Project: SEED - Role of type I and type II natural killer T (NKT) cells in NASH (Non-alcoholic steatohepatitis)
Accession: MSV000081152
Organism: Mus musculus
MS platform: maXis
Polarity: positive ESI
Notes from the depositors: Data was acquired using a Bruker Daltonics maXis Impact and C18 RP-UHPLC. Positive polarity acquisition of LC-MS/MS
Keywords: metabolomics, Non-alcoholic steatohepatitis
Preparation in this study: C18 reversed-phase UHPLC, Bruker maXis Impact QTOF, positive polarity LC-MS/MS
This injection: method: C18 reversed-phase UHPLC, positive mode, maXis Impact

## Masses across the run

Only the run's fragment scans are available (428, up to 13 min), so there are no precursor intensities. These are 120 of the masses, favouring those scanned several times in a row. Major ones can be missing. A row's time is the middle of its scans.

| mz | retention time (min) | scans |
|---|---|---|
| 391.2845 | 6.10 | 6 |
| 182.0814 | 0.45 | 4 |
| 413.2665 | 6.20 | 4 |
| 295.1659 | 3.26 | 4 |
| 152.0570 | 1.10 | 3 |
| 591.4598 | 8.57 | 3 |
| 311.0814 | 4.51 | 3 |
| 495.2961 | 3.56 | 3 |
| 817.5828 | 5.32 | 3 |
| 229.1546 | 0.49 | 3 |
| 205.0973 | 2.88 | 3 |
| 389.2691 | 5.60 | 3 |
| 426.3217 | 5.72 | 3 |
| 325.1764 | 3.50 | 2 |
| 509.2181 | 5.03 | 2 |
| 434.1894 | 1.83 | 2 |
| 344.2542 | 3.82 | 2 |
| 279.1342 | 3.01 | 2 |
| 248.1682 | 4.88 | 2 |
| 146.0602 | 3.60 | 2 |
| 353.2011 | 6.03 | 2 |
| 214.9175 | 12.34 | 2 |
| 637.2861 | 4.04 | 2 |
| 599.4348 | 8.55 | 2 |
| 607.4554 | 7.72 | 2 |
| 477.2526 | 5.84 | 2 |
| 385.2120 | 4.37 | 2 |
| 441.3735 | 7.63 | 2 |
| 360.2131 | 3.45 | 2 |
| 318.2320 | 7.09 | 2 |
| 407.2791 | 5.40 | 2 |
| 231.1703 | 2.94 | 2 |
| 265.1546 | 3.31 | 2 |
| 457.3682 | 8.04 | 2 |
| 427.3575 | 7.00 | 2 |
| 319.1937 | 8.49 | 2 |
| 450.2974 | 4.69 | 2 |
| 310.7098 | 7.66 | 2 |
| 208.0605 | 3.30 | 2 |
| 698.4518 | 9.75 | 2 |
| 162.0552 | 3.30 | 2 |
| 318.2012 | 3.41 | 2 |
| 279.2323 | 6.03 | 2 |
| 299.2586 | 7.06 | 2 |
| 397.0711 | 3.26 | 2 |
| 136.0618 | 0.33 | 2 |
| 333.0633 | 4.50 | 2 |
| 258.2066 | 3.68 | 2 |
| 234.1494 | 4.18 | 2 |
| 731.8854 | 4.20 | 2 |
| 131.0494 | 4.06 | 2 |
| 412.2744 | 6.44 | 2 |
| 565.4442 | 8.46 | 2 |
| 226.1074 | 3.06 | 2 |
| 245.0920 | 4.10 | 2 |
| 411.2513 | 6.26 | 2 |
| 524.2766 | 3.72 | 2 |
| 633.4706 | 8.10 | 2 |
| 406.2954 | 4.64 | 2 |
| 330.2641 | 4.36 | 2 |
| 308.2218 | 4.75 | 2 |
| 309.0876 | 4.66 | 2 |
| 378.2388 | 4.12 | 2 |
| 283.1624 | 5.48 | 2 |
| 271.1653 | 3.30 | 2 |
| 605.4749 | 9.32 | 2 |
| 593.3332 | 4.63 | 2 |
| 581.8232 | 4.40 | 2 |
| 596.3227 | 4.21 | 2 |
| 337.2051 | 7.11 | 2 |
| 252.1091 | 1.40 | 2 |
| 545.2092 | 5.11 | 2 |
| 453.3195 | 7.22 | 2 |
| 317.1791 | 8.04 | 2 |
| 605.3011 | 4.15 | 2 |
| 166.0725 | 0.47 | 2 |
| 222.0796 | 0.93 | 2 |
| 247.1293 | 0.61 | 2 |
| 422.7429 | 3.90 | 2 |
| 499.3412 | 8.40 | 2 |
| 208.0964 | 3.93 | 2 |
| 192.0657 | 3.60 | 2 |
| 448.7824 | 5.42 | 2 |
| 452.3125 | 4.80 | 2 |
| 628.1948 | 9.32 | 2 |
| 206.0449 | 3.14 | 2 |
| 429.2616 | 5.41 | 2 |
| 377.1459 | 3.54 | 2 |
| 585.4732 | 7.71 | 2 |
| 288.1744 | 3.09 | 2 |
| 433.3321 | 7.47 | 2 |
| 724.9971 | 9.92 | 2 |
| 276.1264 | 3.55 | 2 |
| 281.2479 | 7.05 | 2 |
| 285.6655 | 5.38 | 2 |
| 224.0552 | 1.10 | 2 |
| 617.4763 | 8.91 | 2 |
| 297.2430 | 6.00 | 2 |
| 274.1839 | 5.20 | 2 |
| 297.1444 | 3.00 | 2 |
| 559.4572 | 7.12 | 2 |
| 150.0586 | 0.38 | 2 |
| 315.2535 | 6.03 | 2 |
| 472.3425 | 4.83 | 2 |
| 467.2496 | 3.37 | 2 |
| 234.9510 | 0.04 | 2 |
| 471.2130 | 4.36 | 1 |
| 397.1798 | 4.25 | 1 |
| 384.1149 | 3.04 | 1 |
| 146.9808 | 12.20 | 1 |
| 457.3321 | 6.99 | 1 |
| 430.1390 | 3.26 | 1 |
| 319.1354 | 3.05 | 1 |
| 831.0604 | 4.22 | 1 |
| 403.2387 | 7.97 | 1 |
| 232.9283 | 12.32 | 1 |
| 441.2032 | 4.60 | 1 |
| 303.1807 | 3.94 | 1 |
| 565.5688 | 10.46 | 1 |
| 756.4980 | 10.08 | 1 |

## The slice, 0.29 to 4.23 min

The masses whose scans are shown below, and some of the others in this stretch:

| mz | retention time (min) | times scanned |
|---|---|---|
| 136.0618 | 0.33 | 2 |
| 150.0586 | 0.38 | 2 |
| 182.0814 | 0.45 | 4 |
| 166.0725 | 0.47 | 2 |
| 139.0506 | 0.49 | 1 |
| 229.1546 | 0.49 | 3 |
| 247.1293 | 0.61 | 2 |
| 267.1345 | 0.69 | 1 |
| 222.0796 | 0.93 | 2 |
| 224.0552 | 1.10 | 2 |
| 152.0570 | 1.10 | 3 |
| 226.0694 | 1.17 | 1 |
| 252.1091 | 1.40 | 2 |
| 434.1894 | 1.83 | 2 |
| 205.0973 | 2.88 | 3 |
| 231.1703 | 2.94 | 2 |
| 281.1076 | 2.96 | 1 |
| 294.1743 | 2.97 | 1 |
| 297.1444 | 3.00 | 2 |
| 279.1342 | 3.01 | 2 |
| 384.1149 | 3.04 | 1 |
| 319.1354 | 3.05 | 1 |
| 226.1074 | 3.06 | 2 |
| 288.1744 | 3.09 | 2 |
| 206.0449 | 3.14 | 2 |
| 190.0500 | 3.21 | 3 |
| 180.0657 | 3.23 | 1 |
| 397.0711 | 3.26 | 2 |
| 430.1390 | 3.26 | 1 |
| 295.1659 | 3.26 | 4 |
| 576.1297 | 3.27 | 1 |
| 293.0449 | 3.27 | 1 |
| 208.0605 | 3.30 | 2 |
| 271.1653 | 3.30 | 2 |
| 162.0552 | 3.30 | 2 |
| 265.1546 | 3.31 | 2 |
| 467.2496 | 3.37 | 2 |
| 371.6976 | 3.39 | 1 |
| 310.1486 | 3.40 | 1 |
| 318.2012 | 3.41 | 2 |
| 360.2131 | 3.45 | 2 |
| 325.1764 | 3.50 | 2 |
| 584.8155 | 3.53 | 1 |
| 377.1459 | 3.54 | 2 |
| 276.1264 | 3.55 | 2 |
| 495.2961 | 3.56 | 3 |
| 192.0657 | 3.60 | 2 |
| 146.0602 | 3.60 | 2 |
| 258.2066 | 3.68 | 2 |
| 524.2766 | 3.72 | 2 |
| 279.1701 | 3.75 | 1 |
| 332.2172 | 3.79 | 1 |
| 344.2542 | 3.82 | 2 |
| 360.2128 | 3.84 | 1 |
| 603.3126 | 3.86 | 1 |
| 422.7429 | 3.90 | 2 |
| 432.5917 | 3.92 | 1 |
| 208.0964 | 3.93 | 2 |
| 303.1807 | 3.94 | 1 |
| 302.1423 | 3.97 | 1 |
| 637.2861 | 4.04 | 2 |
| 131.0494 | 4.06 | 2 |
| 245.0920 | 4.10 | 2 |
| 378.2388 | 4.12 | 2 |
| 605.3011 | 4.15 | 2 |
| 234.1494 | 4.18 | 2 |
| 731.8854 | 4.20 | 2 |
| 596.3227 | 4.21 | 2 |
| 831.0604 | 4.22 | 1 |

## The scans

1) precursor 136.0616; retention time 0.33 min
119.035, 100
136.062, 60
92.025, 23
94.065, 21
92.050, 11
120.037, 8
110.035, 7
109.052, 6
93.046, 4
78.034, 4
Tentative: Adenine (C5H5N5, [M+H]+), Nc1ncnc2[nH]cnc12, or a close isomer. (Imidazopyrimidines).
Peak formulas, by exact mass:
  m/z 92.025 C4H2N3+
  m/z 109.052 C4H5N4+
  m/z 119.035 C5H3N4+
  m/z 136.062 precursor

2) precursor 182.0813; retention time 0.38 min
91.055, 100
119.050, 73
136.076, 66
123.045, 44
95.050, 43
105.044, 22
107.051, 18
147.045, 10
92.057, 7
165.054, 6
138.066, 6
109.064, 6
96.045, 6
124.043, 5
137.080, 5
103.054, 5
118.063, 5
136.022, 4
[M+H]+ of Tyrosine (C9H11NO3); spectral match. NC(Cc1ccc(O)cc1)C(=O)O. (Carboxylic acids and derivatives).
Peak formulas, by exact mass:
  m/z 91.055 C7H7+ benzyl/tropylium
  m/z 95.050 C6H7O+ from *c1ccc(O)cc1
  m/z 103.054 C8H7+
  m/z 109.064 C7H9O+ from *Cc1ccc(O)cc1
  m/z 119.050 C8H7O+
  m/z 123.045 C7H7O2+
  m/z 136.076 C8H10NO+ tyrosine immonium
  m/z 147.045 C9H7O2+

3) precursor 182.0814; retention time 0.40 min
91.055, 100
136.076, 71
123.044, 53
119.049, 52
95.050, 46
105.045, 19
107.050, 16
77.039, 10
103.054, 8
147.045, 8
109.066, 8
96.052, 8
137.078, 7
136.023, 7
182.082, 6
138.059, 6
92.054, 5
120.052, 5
[M+H]+, C9H11NO3, NC(Cc1ccc(O)cc1)C(=O)O, Tyrosine [level 2]. (Carboxylic acids and derivatives).
Peak formulas, by exact mass:
  m/z 77.039 C6H5+ phenyl
  m/z 91.055 C7H7+ benzyl/tropylium
  m/z 95.050 C6H7O+ from *c1ccc(O)cc1
  m/z 103.054 C8H7+
  m/z 107.050 C7H7O+ hydroxybenzyl
  m/z 109.066 C7H9O+ from *Cc1ccc(O)cc1
  m/z 119.049 C8H7O+
  m/z 123.044 C7H7O2+
  m/z 136.076 C8H10NO+ tyrosine immonium
  m/z 147.045 C9H7O2+
  m/z 182.082 precursor

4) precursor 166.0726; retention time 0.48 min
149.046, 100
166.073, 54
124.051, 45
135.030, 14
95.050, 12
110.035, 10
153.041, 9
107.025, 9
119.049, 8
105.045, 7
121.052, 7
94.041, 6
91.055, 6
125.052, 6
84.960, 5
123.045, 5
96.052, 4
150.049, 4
C6H8N5O+; most likely C6H7N5O as [M+H]+. No structure assigned. Likely class: Imidazopyrimidines.
Peak formulas, by exact mass:
  m/z 94.041 C4H4N3+
  m/z 107.025 C5H3N2O+
  m/z 110.035 C4H4N3O+
  m/z 121.052 C5H5N4+
  m/z 124.051 C5H6N3O+
  m/z 135.030 C5H3N4O+
  m/z 149.046 C6H5N4O+
  m/z 166.073 precursor
Chance of each structure for C6H7N5O [M+H]+:
  7-MeG, Cn1cnc2nc(N)nc(O)c21: 0.35
  1-Methylguanine, Cn1c(N)nc2nc[nH]c2c1=O: 0.05
  something else: 0.60

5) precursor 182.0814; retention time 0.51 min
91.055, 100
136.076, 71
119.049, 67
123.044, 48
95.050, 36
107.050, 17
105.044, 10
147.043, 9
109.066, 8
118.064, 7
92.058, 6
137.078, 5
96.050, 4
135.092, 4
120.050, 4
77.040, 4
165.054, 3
C9H11NO3, seen as [M+H]+. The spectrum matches Tyrosine, NC(Cc1ccc(O)cc1)C(=O)O (MSI level 2). Compound class: Organic acids and derivatives > Carboxylic acids and derivatives.
Peak formulas, by exact mass:
  m/z 77.040 C6H5+ phenyl
  m/z 91.055 C7H7+ benzyl/tropylium
  m/z 95.050 C6H7O+ from *c1ccc(O)cc1
  m/z 107.050 C7H7O+ hydroxybenzyl
  m/z 109.066 C7H9O+ from *Cc1ccc(O)cc1
  m/z 119.049 C8H7O+
  m/z 123.044 C7H7O2+
  m/z 136.076 C8H10NO+ tyrosine immonium

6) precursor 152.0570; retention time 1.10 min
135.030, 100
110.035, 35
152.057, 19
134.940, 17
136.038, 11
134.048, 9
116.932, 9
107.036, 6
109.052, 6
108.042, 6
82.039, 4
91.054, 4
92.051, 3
Ion formula C5H6N5O+; adduct and structure open.
Peak formulas, by exact mass:
  m/z 107.036 C4H3N4+
  m/z 109.052 C4H5N4+
  m/z 110.035 C4H4N3O+
  m/z 135.030 C5H3N4O+
  m/z 136.038 C5H4N4O+•
  m/z 152.057 precursor

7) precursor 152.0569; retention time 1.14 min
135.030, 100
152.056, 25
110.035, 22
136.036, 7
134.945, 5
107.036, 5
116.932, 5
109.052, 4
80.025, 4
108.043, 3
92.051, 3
Ion formula C5H6N5O+; adduct and structure open.
Peak formulas, by exact mass:
  m/z 107.036 C4H3N4+
  m/z 110.035 C4H4N3O+
  m/z 135.030 C5H3N4O+
  m/z 152.056 precursor

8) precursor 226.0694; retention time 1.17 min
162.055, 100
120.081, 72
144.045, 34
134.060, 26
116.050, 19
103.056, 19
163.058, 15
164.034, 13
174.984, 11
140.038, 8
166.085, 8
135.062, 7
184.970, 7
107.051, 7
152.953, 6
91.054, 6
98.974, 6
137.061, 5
Small ions: 120.081 C8H10N+, 116.050 C8H6N+, 91.054 C7H7+. Commonly read as 120.081 (phenylalanine immonium), though other structures fit.

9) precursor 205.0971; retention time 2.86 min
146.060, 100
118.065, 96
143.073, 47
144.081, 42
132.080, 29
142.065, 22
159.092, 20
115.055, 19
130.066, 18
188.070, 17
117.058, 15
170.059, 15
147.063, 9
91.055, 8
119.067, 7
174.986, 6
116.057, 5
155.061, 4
Tryptophan, C11H12N2O2, [M+H]+, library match (level 2). SMILES NC(Cc1c[nH]c2ccccc12)C(=O)O. Compound class: Indoles and derivatives.
Peak formulas, by exact mass:
  m/z 91.055 C7H7+
  m/z 115.055 C9H7+
  m/z 117.058 C8H7N+•
  m/z 118.065 C8H8N+ from *c1c[nH]c2ccccc12
  m/z 130.066 C9H8N+ indolylmethyl (quinolinium)
  m/z 132.080 C9H10N+ from *Cc1c[nH]c2ccccc12
  m/z 142.065 C10H8N+
  m/z 143.073 C10H9N+•
  m/z 144.081 C10H10N+
  m/z 146.060 C9H8NO+
  m/z 159.092 C10H11N2+ tryptophan immonium
  m/z 170.059 C11H8NO+
  m/z 188.070 C11H10NO2+

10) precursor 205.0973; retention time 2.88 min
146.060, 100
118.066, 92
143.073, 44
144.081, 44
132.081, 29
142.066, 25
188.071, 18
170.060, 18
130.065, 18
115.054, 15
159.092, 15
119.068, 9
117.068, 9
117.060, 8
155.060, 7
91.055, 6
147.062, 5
Putatively Tryptophan (C11H12N2O2, [M+H]+): NC(Cc1c[nH]c2ccccc12)C(=O)O. Compound class: Indoles and derivatives.
Peak formulas, by exact mass:
  m/z 91.055 C7H7+
  m/z 115.054 C9H7+
  m/z 118.066 C8H8N+ from *c1c[nH]c2ccccc12
  m/z 130.065 C9H8N+ indolylmethyl (quinolinium)
  m/z 132.081 C9H10N+ from *Cc1c[nH]c2ccccc12
  m/z 142.066 C10H8N+
  m/z 143.073 C10H9N+•
  m/z 144.081 C10H10N+
  m/z 146.060 C9H8NO+
  m/z 159.092 C10H11N2+ tryptophan immonium
  m/z 170.060 C11H8NO+
  m/z 188.071 C11H10NO2+

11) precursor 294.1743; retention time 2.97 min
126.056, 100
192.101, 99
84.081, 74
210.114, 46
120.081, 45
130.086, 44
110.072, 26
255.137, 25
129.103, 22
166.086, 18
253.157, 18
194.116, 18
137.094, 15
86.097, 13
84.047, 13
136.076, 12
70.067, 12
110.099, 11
Small ions: 120.081 C8H10N+, 86.097 C5H12N+, 84.081 C5H10N+. Commonly read as 120.081 (phenylalanine immonium), 84.081 (lysine or pipecolate immonium), though other structures fit.

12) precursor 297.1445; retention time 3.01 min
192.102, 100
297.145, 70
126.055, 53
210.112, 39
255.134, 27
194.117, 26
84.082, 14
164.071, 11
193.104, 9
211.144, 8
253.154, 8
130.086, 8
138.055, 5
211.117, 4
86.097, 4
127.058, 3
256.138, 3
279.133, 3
C14H21N2O5+; most likely C14H20N2O5 as [M+H]+. No structure assigned. Likely class: Carboxylic acids and derivatives.
Peak formulas, by exact mass:
  m/z 84.082 C5H10N+
  m/z 126.055 C6H8NO2+
  m/z 130.086 C6H12NO2+
  m/z 138.055 C7H8NO2+
  m/z 164.071 C9H10NO2+
  m/z 192.102 C11H14NO2+
  m/z 194.117 C11H16NO2+
  m/z 210.112 C11H16NO3+
  m/z 211.144 C11H19N2O2+
  m/z 253.154 C13H21N2O3+
  m/z 255.134 C12H19N2O4+
  m/z 297.145 precursor
Chance of each structure for C14H20N2O5 [M+H]+:
  CC(=O)NC(CCCCn1cc(O)c(=O)cc1C)C(=O)O (in silico): 0.07
  CC(=O)NC(CCCCn1ccc(=O)c(O)c1C)C(=O)O (in silico): 0.05
  CC(=O)NC(CCCCNCC(=O)c1ccco1)C(=O)O (in silico): 0.04
  something else: 0.84

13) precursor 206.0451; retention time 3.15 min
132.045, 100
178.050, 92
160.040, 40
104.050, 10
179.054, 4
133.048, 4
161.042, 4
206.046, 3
Neutral formula C10H7NO4 ([M+H]+); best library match xanthurenic acid, SMILES O=C(O)c1cc(O)c2cccc(O)c2n1. Class: Organoheterocyclic compounds / Quinolines and derivatives.
Peak formulas, by exact mass:
  m/z 104.050 C7H6N+
  m/z 132.045 C8H6NO+
  m/z 160.040 C9H6NO2+
  m/z 178.050 C9H8NO3+
  m/z 206.046 precursor

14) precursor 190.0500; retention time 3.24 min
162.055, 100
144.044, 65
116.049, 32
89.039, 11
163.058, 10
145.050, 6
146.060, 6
Tentative: Kynurenic acid (C10H7NO3, [M+H]+), O=C(O)c1cc(O)c2ccccc2n1, or a close isomer. The spectrum does not separate it from 1-oxo-1,2-dihydroisoquinoline-3-carboxylic acid (O=C(O)c1cc2ccccc2c(=O)[nH]1). Belongs to Organoheterocyclic compounds / Quinolines and derivatives.
Peak formulas, by exact mass:
  m/z 89.039 C7H5+
  m/z 116.049 C8H6N+
  m/z 144.044 C9H6NO+
  m/z 162.055 C9H8NO2+

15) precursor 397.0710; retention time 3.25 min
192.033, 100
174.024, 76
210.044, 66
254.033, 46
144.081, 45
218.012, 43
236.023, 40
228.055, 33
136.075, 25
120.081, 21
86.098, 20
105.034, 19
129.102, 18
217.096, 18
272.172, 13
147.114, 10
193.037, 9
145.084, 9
Small ions: 144.081 C10H10N+, 120.081 C8H10N+. Commonly read as 120.081 (phenylalanine immonium), though other structures fit.

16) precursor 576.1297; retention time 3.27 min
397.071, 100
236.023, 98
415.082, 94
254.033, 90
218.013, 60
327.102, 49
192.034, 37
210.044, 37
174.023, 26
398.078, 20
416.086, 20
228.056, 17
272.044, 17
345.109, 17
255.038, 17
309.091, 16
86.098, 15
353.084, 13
Unassigned.

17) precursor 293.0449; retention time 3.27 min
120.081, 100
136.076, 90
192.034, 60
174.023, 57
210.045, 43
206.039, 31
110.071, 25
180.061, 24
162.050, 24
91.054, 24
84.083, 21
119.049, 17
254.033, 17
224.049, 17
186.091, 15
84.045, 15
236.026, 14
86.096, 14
[M+H]+ of C11H14Cl2N2O3; best candidate, uncertain: Alpha-n-dichloroacetyl-p-aminophenylserinol, Nc1ccc(C(O)C(CO)NC(=O)C(Cl)Cl)cc1.
Peak formulas, by exact mass:
  m/z 84.045 C4H6NO+
  m/z 86.096 C5H12N+
  m/z 91.054 C7H7+
  m/z 119.049 C8H7O+
  m/z 120.081 C8H10N+
  m/z 136.076 C8H10NO+
  m/z 192.034 C8H12Cl2N+
  m/z 210.045 C8H14Cl2NO+
Chance of each structure for C11H14Cl2N2O3 [M+H]+:
  Alpha-n-dichloroacetyl-p-aminophenylserinol, Nc1ccc(C(O)C(CO)NC(=O)C(Cl)Cl)cc1: 0.54
  something else: 0.46

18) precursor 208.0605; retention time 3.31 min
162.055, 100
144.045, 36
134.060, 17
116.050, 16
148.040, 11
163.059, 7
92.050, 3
C10H10NO4+; most likely C10H9NO4 as [M+H]+. No structure assigned. Likely class: Indoles and derivatives.
Peak formulas, by exact mass:
  m/z 116.050 C8H6N+
  m/z 134.060 C8H8NO+
  m/z 144.045 C9H6NO+
  m/z 148.040 C8H6NO2+
  m/z 162.055 C9H8NO2+
Chance of each structure for C10H9NO4 [M+H]+:
  2-(7-hydroxy-2-oxo-1,3-dihydroindol-3-yl)acetic acid, O=C(O)CC1C(=O)Nc2c(O)cccc21: 0.14
  2-(6-hydroxy-2-oxo-1,3-dihydroindol-3-yl)acetic acid, O=C(O)CC1C(=O)Nc2cc(O)ccc21: 0.05
  2-(5-hydroxy-2-oxo-1,3-dihydroindol-3-yl)acetic acid, O=C(O)CC1C(=O)Nc2ccc(O)cc21 (in silico): 0.03
  something else: 0.78

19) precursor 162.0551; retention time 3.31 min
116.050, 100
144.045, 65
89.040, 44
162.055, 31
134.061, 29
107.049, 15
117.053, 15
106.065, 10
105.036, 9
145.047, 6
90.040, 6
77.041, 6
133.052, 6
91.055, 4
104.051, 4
Ion formula C9H8NO2+; adduct and structure open. Likely class: Quinolines and derivatives. Possibly formed in the source.
Peak formulas, by exact mass:
  m/z 91.055 C7H7+
  m/z 106.065 C7H8N+
  m/z 107.049 C7H7O+
  m/z 116.050 C8H6N+
  m/z 134.061 C8H8NO+
  m/z 144.045 C9H6NO+
  m/z 162.055 precursor

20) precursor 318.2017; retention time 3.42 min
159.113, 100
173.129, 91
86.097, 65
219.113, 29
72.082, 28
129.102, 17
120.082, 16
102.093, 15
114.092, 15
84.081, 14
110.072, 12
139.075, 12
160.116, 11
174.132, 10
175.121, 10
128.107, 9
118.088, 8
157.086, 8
C14H28N3O5+; most likely C14H27N3O5 as [M+H]+. No structure assigned. Likely class: Carboxylic acids and derivatives.
Peak formulas, by exact mass:
  m/z 72.082 C4H10N+
  m/z 84.081 C5H10N+
  m/z 86.097 C5H12N+
  m/z 110.072 C5H8N3+
  m/z 114.092 C6H12NO+
  m/z 120.082 C8H10N+
  m/z 128.107 C7H14NO+
  m/z 129.102 C6H13N2O+
  m/z 139.075 C8H11O2+
  m/z 157.086 C8H13O3+
  m/z 159.113 C7H15N2O2+
  m/z 173.129 C8H17N2O2+
  m/z 219.113 C12H15N2O2+
Chance of each structure for C14H27N3O5 [M+H]+:
  Ser-Val-Leu, CC(C)CC(NC(=O)C(NC(=O)C(N)CO)C(C)C)C(=O)O: 0.13
  Ser-Val-Ile, CCC(C)C(NC(=O)C(NC(=O)C(N)CO)C(C)C)C(=O)O: 0.07
  something else: 0.80

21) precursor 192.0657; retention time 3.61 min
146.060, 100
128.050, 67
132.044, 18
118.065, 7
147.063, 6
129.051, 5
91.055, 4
Putatively (2-oxo-2,3-dihydro-1H-indol-3-yl)acetic acid (C10H9NO3, [M+H]+): O=C(O)CC1C(O)=Nc2ccccc21 The spectrum does not separate it from 2-oxo-1,2,3,4-tetrahydroquinoline-4-carboxylic acid (O=C1CC(C(=O)O)c2ccccc2N1). Compound class: Organoheterocyclic compounds > Indoles and derivatives.
Peak formulas, by exact mass:
  m/z 91.055 C7H7+
  m/z 118.065 C8H8N+
  m/z 128.050 C9H6N+
  m/z 132.044 C8H6NO+
  m/z 146.060 C9H8NO+

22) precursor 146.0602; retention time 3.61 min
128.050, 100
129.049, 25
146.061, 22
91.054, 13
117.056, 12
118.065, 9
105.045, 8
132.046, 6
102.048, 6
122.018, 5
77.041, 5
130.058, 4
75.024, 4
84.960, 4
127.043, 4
Ion formula C9H8NO+; adduct and structure open. Possibly formed in the source.
Peak formulas, by exact mass:
  m/z 91.054 C7H7+
  m/z 118.065 C8H8N+
  m/z 128.050 C9H6N+
  m/z 146.061 precursor

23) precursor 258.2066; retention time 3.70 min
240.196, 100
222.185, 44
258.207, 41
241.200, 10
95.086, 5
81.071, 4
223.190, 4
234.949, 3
C14H28NO3+; most likely C14H27NO3 as [M+H]+. No structure assigned.
Peak formulas, by exact mass:
  m/z 95.086 C7H11+
  m/z 222.185 C14H24NO+
  m/z 240.196 C14H26NO2+
  m/z 258.207 precursor
Chance of each structure for C14H27NO3 [M+H]+:
  CC1NC(CCCCCCCC(=O)O)CCC1O: 0.21
  something else: 0.79

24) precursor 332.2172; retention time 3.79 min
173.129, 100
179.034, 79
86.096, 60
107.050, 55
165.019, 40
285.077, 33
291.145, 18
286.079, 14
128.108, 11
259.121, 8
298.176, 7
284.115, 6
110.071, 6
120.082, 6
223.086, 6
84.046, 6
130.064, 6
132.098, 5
C15H30N3O5+; most likely C15H29N3O5 as [M+H]+. No structure assigned. This scan alone may not settle the call.
Peak formulas, by exact mass:
  m/z 86.096 C5H12N+
  m/z 107.050 C7H7O+
  m/z 110.071 C5H8N3+
  m/z 128.108 C7H14NO+
  m/z 165.019 C8H5O4+
  m/z 173.129 C8H17N2O2+
  m/z 179.034 C9H7O4+
  m/z 298.176 C14H24N3O4+
Chance of each structure for C15H29N3O5 [M+H]+:
  Ser-Leu-Leu, CC(C)CC(NC(=O)C(CC(C)C)NC(=O)C(N)CO)C(=O)O: 0.06
  Ser-Leu-Ile, CCC(C)C(NC(=O)C(CC(C)C)NC(=O)C(N)CO)C(=O)O: 0.04
  Ser-Ile-Ile, CCC(C)C(NC(=O)C(NC(=O)C(N)CO)C(C)CC)C(=O)O: 0.04
  Ser-Ile-Leu, CCC(C)C(NC(=O)C(N)CO)C(=O)NC(CC(C)C)C(=O)O: 0.03
  something else: 0.83

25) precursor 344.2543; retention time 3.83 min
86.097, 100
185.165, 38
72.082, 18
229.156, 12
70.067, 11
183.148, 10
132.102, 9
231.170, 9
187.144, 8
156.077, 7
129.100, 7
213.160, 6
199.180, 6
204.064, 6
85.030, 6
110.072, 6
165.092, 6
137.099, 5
C17H34N3O4+; most likely C17H33N3O4 as [M+H]+. No structure assigned.
Peak formulas, by exact mass:
  m/z 72.082 C4H10N+
  m/z 86.097 C5H12N+
  m/z 110.072 C5H8N3+
  m/z 132.102 C6H14NO2+
  m/z 156.077 C6H10N3O2+
  m/z 165.092 C10H13O2+
  m/z 185.165 C10H21N2O+
  m/z 187.144 C9H19N2O2+
  m/z 199.180 C11H23N2O+
  m/z 213.160 C11H21N2O2+
  m/z 229.156 C11H21N2O3+
  m/z 231.170 C11H23N2O3+

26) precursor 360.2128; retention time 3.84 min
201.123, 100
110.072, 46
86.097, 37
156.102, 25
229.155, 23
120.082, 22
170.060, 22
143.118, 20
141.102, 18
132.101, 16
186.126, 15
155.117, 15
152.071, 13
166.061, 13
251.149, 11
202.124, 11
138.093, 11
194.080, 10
Ion formula C16H30N3O6+; adduct and structure open. Likely class: Polypeptides. This scan alone may not settle the call.
Peak formulas, by exact mass:
  m/z 86.097 C5H12N+
  m/z 110.072 C5H8N3+
  m/z 132.101 C6H14NO2+
  m/z 141.102 C7H13N2O+
  m/z 143.118 C7H15N2O+
  m/z 152.071 C8H10NO2+
  m/z 156.102 C8H14NO2+
  m/z 166.061 C7H8N3O2+
  m/z 170.060 C11H8NO+
  m/z 229.155 C11H21N2O3+
  m/z 251.149 C11H23O6+

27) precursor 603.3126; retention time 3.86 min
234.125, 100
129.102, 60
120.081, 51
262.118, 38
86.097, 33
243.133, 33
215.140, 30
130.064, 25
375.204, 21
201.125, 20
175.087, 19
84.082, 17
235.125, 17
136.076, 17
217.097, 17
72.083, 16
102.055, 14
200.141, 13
Small ions: 136.076 C8H10NO+, 129.102 C6H13N2O+, 120.081 C8H10N+, 102.055 C4H8NO2+, 86.097 C5H12N+. Commonly read as 136.076 (tyrosine immonium), 120.081 (phenylalanine immonium), 86.097 (leucine or isoleucine immonium), though other structures fit.

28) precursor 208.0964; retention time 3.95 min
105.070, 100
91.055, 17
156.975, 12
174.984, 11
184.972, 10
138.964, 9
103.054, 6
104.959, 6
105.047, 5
Ion formula C11H14NO3+; adduct and structure open.
Peak formulas, by exact mass:
  m/z 91.055 C7H7+
  m/z 103.054 C8H7+
  m/z 105.070 C8H9+

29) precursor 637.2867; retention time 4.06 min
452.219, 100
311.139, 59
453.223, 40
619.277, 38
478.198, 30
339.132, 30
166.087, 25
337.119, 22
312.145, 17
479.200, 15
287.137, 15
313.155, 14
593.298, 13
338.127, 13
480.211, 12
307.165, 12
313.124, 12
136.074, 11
C33H41N4O9+; most likely C33H40N4O9 as [M+H]+. No structure assigned.
Peak formulas, by exact mass:
  m/z 136.074 C6H8N4+•
  m/z 166.087 C9H12NO2+
  m/z 287.137 C11H19N4O5+
  m/z 307.165 C16H23N2O4+
  m/z 311.139 C18H19N2O3+
  m/z 313.155 C18H21N2O3+
  m/z 337.119 C19H17N2O4+
  m/z 338.127 C19H18N2O4+•
  m/z 339.132 C14H19N4O6+
  m/z 452.219 C25H30N3O5+
  m/z 478.198 C26H28N3O6+
  m/z 480.211 C23H32N2O9+•
  m/z 593.298 C32H41N4O7+
  m/z 619.277 C33H39N4O8+
Chance of each structure for C33H40N4O9 [M+H]+:
  CC1=C(CCC(=O)O)C(=Cc2[nH]c(CC3NC(=O)C(C(O)CO)=C3C)c(C)c2CCC(=O)O)N=C1C=C1NC(=O)C(C)=C1CCO (in silico): 0.06
  Cc1c(C=O)[nH]c(Cc2[nH]c3c(c2C)C(=O)C(C(=O)O)C3c2[nH]c(CC3NC(=O)C(CO)C3C)c(C)c2CCC(=O)O)c1CCO (in silico): 0.04
  something else: 0.90

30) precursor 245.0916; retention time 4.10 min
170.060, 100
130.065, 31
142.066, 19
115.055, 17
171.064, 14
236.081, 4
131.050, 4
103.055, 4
C13H13N2O3+; most likely C13H12N2O3 as [M+H]+. No structure assigned. Likely class: Carboxylic acids and derivatives.
Peak formulas, by exact mass:
  m/z 115.055 C9H7+
  m/z 130.065 C9H8N+
  m/z 142.066 C10H8N+
  m/z 170.060 C11H8NO+

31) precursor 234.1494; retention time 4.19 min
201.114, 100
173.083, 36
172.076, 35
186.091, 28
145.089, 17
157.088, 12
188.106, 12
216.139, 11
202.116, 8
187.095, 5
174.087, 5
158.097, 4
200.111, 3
Ion formula C14H20NO2+; adduct and structure open. Likely class: Indoles and derivatives.
Peak formulas, by exact mass:
  m/z 145.089 C10H11N+•
  m/z 157.088 C11H11N+•
  m/z 158.097 C11H12N+
  m/z 172.076 C11H10NO+
  m/z 173.083 C11H11NO+•
  m/z 186.091 C12H12NO+
  m/z 201.114 C13H15NO+•
  m/z 216.139 C14H18NO+

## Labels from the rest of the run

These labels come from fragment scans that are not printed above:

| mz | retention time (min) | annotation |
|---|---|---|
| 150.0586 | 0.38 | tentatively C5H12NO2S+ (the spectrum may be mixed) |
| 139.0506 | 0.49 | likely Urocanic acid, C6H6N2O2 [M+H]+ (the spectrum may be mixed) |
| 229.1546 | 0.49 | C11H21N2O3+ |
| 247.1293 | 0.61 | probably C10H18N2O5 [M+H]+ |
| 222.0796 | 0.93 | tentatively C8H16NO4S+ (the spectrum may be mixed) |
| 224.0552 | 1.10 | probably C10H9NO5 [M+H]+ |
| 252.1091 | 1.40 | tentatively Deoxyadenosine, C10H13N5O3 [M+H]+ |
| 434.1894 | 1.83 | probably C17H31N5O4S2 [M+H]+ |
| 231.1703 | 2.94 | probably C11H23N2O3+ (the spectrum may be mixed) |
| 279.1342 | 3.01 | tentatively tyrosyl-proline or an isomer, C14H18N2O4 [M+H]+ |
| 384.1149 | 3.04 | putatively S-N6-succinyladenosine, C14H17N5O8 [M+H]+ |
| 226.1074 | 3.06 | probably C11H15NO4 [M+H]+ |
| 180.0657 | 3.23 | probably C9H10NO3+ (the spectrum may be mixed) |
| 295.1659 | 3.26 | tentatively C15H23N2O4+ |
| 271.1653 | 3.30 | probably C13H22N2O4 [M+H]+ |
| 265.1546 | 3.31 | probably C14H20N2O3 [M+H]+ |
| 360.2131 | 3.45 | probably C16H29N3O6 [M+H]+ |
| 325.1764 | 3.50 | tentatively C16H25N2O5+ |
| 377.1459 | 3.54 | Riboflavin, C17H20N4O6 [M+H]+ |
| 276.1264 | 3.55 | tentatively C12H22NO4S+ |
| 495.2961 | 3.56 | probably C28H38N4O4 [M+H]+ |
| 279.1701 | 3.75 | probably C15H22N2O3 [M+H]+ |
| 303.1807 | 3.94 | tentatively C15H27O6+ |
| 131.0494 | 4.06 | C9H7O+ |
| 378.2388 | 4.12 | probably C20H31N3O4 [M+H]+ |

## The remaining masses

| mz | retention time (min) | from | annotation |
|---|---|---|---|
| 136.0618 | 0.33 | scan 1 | tentatively Adenine or an isomer, C5H5N5 [M+H]+ |
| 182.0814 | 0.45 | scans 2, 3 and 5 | putatively Tyrosine, C9H11NO3 [M+H]+ |
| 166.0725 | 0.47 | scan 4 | probably C6H7N5O [M+H]+ |
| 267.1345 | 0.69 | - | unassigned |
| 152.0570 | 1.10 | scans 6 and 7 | C5H6N5O+ |
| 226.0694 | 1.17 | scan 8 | unassigned |
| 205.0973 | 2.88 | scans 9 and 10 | putatively Tryptophan, C11H12N2O2 [M+H]+ |
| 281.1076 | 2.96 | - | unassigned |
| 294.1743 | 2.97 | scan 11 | unassigned |
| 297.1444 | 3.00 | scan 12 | probably C14H20N2O5 [M+H]+ |
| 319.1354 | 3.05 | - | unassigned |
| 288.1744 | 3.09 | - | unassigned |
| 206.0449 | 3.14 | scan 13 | putatively xanthurenic acid, C10H7NO4 [M+H]+ |
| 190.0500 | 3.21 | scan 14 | tentatively Kynurenic acid or an isomer, C10H7NO3 [M+H]+ |
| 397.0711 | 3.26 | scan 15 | unassigned |
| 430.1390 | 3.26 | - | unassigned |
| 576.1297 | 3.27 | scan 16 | unassigned |
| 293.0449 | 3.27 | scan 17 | tentatively Alpha-n-dichloroacetyl-p-aminophenylserinol, C11H14Cl2N2O3 [M+H]+ |
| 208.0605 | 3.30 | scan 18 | probably C10H9NO4 [M+H]+ |
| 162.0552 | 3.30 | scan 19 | C9H8NO2+ |
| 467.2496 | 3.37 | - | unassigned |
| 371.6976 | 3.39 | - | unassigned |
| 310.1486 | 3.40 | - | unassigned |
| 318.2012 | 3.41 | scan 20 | probably C14H27N3O5 [M+H]+ |
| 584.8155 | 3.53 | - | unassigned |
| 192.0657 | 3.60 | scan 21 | putatively (2-oxo-2,3-dihydro-1H-indol-3-yl)acetic acid or an isomer, C10H9NO3 [M+H]+ |
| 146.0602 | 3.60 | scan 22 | probably C9H8NO+ |
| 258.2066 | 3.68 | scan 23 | probably C14H27NO3 [M+H]+ |
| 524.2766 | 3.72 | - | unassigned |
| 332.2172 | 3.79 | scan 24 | probably C15H29N3O5 [M+H]+ |
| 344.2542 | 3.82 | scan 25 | probably C17H33N3O4 [M+H]+ |
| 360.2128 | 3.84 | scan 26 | probably C16H30N3O6+ |
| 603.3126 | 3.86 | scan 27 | unassigned |
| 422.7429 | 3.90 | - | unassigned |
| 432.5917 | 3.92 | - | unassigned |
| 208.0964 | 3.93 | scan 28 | C11H14NO3+ |
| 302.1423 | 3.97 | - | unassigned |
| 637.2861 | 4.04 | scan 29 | probably C33H40N4O9 [M+H]+ |
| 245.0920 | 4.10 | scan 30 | probably C13H12N2O3 [M+H]+ |
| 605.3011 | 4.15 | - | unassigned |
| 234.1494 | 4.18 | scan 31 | C14H20NO2+ |
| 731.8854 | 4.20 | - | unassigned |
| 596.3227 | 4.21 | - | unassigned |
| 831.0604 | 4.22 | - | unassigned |